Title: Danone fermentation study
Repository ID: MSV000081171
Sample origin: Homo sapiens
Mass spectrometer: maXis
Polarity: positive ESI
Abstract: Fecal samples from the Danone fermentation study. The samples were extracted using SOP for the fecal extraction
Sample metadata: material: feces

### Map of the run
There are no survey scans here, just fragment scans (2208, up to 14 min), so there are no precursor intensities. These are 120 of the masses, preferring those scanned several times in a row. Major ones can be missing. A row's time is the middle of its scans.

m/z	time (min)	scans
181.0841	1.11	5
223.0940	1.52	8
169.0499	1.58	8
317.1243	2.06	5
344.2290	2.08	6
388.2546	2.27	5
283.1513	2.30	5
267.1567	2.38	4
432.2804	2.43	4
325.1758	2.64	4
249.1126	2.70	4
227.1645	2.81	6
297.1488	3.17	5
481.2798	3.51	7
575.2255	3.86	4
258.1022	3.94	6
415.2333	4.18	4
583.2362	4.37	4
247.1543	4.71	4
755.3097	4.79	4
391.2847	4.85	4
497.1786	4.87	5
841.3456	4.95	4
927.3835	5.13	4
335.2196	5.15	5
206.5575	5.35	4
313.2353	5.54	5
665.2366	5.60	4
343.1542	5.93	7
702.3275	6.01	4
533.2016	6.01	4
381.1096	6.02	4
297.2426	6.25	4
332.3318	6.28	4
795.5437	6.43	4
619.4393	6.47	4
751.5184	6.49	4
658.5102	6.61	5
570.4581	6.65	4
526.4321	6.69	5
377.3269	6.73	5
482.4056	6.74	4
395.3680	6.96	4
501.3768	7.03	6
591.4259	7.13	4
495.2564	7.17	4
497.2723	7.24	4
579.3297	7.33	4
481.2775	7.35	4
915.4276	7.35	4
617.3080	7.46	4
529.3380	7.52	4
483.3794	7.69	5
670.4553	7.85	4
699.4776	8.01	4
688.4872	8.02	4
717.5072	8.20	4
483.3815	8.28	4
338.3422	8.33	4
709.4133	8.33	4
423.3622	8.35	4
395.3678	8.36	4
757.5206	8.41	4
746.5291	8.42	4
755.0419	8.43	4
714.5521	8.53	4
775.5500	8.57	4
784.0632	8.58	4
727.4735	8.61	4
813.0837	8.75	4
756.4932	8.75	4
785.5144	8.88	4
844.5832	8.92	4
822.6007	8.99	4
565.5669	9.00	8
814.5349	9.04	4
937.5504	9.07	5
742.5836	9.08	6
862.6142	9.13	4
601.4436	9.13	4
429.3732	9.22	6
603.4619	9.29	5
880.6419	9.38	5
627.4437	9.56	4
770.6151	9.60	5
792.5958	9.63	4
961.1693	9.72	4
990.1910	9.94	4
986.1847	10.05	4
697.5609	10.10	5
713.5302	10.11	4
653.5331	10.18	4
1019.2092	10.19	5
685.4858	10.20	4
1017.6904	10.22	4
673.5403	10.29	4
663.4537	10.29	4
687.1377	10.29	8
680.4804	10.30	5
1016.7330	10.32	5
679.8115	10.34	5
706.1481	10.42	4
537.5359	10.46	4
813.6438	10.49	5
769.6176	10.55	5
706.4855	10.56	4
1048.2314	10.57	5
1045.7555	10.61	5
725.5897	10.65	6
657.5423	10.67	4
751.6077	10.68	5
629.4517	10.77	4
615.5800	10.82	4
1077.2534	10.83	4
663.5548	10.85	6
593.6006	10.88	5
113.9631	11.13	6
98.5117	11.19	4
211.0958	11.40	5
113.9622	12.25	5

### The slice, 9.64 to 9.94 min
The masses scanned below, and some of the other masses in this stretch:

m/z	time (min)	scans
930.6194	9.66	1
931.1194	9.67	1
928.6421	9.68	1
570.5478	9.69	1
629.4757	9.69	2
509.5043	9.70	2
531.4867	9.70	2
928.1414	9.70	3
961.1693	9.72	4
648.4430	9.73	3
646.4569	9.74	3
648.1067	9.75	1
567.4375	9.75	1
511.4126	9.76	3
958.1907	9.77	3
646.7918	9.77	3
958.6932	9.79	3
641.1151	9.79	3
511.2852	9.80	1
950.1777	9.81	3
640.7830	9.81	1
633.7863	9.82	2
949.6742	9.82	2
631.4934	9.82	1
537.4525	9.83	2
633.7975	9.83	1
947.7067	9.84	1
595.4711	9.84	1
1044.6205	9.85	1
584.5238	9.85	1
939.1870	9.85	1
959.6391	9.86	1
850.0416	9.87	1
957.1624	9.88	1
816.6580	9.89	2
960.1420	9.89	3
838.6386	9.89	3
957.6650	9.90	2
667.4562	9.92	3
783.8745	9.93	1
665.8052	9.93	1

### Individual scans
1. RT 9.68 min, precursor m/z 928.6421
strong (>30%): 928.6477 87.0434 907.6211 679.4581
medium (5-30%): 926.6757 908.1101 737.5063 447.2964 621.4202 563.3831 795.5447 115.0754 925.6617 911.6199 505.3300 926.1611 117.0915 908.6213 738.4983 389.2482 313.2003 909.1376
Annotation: By mass alone: 117.0915 C6H13O2+, 115.0754 C6H11O2+, 87.0434 C4H7O2+.

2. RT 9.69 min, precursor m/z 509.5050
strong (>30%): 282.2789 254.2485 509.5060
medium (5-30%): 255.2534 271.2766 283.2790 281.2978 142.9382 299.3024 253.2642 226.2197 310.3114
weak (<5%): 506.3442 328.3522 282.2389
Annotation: [M+H]+ of C32H64N2O2; a weak lead is N-[2-(tetradecanoylamino)ethyl]hexadecanamide, CCCCCCCCCCCCCCCC(=O)NCCNC(=O)CCCCCCCCCCCCC or something close to it. This scan alone may not settle the call.
Annotated peaks:
253.2642 = C16H33N2+
254.2485 = C16H32NO+
282.2789 = C18H36NO+
310.3114 = C20H40NO+
509.5060 = C32H65N2O2+ precursor

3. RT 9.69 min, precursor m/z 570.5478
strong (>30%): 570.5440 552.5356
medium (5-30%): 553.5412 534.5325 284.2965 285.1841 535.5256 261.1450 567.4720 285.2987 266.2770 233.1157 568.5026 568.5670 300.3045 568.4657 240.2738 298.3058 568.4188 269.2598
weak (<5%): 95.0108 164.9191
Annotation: Ion formula C35H72NO4+; adduct and structure open. This scan alone may not settle the call.

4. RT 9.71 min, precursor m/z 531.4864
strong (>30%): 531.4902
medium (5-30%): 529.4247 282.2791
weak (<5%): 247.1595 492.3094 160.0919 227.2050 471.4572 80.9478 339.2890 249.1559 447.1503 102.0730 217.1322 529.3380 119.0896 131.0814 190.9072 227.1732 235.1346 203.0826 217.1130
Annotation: Comes out with scan 2, and together they fit one molecule, C32H64N2O2, as [M+H]+ there and [M+Na]+ here. Without that clue: By mass alone: 131.0814 C5H11N2O2+.

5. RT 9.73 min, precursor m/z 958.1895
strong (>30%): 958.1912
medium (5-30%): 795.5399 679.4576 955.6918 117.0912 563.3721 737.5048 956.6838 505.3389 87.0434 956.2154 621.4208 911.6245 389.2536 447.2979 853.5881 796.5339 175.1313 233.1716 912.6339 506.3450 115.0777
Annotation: By mass alone: 117.0912 C6H13O2+, 87.0434 C4H7O2+.

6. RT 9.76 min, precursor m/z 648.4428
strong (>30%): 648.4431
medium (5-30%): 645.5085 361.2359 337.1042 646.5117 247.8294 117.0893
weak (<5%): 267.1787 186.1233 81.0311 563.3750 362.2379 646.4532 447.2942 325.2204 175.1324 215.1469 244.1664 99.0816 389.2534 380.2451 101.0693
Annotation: Unknown.

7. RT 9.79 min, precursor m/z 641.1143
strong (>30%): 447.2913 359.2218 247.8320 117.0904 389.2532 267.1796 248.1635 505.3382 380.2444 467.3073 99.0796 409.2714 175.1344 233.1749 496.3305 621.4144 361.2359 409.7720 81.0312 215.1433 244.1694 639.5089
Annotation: Ion formula probably C30H25O16+. This scan alone may not settle the call. Some main peaks are unassigned, so the spectrum may be mixed.

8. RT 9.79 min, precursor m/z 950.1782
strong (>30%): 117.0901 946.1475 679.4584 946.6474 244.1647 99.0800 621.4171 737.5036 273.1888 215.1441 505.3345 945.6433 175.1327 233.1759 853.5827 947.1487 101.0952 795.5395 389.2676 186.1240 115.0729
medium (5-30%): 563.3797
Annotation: No annotation.

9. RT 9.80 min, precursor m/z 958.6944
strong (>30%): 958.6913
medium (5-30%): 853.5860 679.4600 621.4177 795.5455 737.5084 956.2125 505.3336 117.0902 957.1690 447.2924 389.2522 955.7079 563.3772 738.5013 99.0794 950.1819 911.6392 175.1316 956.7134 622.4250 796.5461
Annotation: Not annotated.

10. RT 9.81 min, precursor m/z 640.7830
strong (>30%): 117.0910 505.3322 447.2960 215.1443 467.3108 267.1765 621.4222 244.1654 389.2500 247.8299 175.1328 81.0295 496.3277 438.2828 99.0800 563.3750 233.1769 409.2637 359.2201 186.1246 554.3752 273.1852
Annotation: By mass alone: 117.0910 C6H13O2+.

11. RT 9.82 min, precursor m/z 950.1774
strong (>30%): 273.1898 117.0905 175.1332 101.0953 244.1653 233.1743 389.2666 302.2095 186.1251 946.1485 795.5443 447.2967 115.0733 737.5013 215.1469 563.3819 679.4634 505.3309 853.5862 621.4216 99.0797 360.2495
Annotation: Not annotated.

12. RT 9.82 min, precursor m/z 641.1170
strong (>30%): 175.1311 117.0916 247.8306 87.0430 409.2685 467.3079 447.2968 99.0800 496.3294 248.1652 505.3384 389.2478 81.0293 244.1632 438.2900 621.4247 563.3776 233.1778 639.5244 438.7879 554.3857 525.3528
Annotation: Ion formula probably C30H25O16+. This scan alone may not settle the call. Some main peaks are unassigned, so the spectrum may be mixed.

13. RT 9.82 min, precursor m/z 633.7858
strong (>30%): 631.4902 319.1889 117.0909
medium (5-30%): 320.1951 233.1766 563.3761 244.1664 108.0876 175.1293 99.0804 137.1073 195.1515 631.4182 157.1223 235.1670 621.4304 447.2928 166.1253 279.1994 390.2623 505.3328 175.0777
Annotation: By mass alone: 157.1223 C9H17O2+, 137.1073 C8H13N2+, 117.0909 C6H13O2+.

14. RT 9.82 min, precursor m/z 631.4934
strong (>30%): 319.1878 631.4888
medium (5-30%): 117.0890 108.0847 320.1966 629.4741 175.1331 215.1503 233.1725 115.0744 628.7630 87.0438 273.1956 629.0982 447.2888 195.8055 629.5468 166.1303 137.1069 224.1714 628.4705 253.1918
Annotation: By mass alone: 137.1069 C8H13N2+, 87.0438 C4H7O2+.

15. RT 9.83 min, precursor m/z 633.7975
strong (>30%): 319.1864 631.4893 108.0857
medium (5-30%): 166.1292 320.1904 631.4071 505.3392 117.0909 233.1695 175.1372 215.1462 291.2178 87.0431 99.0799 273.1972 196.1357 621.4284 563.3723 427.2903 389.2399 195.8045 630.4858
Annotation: By mass alone: 87.0431 C4H7O2+.

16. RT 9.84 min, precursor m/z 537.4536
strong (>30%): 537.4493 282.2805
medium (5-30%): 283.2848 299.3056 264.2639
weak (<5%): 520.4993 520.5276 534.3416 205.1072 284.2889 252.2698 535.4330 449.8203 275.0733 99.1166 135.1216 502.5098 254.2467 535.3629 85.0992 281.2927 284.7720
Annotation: By mass alone: 99.1166 C7H15+.

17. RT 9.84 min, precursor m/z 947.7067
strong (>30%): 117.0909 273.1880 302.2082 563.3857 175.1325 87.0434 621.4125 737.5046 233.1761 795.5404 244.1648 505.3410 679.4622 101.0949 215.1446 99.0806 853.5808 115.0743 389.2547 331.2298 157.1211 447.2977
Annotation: By mass alone: 117.0909 C6H13O2+, 99.0806 C6H11O+, 87.0434 C4H7O2+.

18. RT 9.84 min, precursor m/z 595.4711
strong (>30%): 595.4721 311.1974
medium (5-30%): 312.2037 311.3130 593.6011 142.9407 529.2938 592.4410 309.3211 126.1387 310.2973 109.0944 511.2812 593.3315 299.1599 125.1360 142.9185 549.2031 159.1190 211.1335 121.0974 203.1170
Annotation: Ion formula probably C39H63O4+. This scan alone may not settle the call. Some main peaks are unassigned, so the spectrum may be mixed.

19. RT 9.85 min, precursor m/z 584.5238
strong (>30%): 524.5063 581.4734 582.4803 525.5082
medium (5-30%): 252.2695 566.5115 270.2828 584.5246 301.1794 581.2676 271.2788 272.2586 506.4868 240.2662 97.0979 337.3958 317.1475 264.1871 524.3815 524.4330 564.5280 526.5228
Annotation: Ion formula probably C35H70NO5+.

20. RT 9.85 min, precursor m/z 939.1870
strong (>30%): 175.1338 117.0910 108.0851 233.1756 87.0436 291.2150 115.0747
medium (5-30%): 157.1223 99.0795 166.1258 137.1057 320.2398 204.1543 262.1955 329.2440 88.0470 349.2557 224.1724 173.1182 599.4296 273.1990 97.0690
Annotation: By mass alone: 157.1223 C9H17O2+, 117.0910 C6H13O2+, 87.0436 C4H7O2+.

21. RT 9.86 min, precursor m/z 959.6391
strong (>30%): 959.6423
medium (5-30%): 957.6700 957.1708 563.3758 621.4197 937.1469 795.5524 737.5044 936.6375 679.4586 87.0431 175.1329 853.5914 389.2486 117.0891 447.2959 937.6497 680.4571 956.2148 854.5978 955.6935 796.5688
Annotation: By mass alone: 87.0431 C4H7O2+.

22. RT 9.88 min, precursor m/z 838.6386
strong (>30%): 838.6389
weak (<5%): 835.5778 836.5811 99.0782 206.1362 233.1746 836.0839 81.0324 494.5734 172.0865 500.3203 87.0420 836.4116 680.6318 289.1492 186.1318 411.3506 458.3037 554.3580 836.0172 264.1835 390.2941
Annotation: Ion formula probably C46H89NNaO10+. Another ion of the same compound would help confirm this.

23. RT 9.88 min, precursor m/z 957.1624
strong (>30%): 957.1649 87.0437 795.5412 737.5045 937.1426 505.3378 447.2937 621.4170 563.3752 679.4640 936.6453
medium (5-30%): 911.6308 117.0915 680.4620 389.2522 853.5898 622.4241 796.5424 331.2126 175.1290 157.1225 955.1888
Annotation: By mass alone: 157.1225 C9H17O2+, 117.0915 C6H13O2+, 87.0437 C4H7O2+.

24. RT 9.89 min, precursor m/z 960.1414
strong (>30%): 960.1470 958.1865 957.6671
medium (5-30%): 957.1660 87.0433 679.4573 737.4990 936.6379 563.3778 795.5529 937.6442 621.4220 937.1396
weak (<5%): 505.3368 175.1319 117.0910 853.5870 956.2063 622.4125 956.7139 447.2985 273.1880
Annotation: By mass alone: 117.0910 C6H13O2+, 87.0433 C4H7O2+.

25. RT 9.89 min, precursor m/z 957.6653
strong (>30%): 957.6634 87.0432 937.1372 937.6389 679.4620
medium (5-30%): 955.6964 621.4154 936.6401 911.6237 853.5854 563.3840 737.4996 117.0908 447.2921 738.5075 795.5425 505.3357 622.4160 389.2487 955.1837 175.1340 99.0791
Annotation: Losses from the precursor: C2H6O to 911.6237. By mass alone: 87.0432 C4H7O2+.

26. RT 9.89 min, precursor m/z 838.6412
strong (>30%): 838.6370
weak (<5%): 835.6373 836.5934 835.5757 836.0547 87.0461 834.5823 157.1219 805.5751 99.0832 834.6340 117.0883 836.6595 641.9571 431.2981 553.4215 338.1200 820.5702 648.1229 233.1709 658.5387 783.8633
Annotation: Ion formula probably C46H89NNaO10+. Another ion of the same compound would help confirm this.

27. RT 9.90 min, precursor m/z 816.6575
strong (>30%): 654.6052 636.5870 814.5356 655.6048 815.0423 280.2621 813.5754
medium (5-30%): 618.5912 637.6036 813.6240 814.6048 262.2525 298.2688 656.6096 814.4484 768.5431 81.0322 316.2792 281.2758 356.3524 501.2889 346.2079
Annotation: Ion formula probably C46H90NO10+. This scan alone may not settle the call.

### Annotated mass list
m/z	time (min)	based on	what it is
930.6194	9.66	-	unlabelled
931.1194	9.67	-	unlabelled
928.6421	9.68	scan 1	unlabelled
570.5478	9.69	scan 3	probably C35H72NO4+
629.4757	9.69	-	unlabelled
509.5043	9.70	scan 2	tentatively N-[2-(tetradecanoylamino)ethyl]hexadecanamide or an isomer, C32H64N2O2 [M+H]+, usually a lab contaminant
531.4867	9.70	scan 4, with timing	probably [M+Na]+ of the molecule that gives 509.5043 (C32H64N2O2), usually a lab contaminant
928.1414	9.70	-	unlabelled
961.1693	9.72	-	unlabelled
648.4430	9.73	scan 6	unlabelled
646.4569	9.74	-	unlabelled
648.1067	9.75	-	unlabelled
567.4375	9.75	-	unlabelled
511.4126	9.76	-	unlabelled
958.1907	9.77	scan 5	unlabelled
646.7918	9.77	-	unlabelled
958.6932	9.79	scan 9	unlabelled
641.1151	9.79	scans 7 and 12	tentatively C30H25O16+ (the spectrum may be mixed)
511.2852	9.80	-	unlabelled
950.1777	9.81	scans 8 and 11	unlabelled
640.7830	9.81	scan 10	unlabelled
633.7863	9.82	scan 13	unlabelled
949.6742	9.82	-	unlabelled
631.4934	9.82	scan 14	unlabelled
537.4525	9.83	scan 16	unlabelled
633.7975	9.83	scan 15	unlabelled
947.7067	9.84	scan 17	unlabelled
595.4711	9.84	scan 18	tentatively C39H63O4+ (the spectrum may be mixed)
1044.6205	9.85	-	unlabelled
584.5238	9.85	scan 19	tentatively C35H70NO5+
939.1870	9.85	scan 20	unlabelled
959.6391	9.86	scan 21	unlabelled
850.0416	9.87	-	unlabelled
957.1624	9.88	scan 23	unlabelled
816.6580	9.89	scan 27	tentatively C46H90NO10+
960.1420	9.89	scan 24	unlabelled
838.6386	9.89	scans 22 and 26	tentatively C46H89NNaO10+
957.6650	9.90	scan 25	unlabelled
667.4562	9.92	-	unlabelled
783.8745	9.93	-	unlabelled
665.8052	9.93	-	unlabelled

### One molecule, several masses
- At 9.70 min, 2 masses probably come from one molecule, tentatively N-[2-(tetradecanoylamino)ethyl]hexadecanamide or an isomer (C32H64N2O2), usually a lab contaminant: 509.5043 [M+H]+ and 531.4867 [M+Na]+.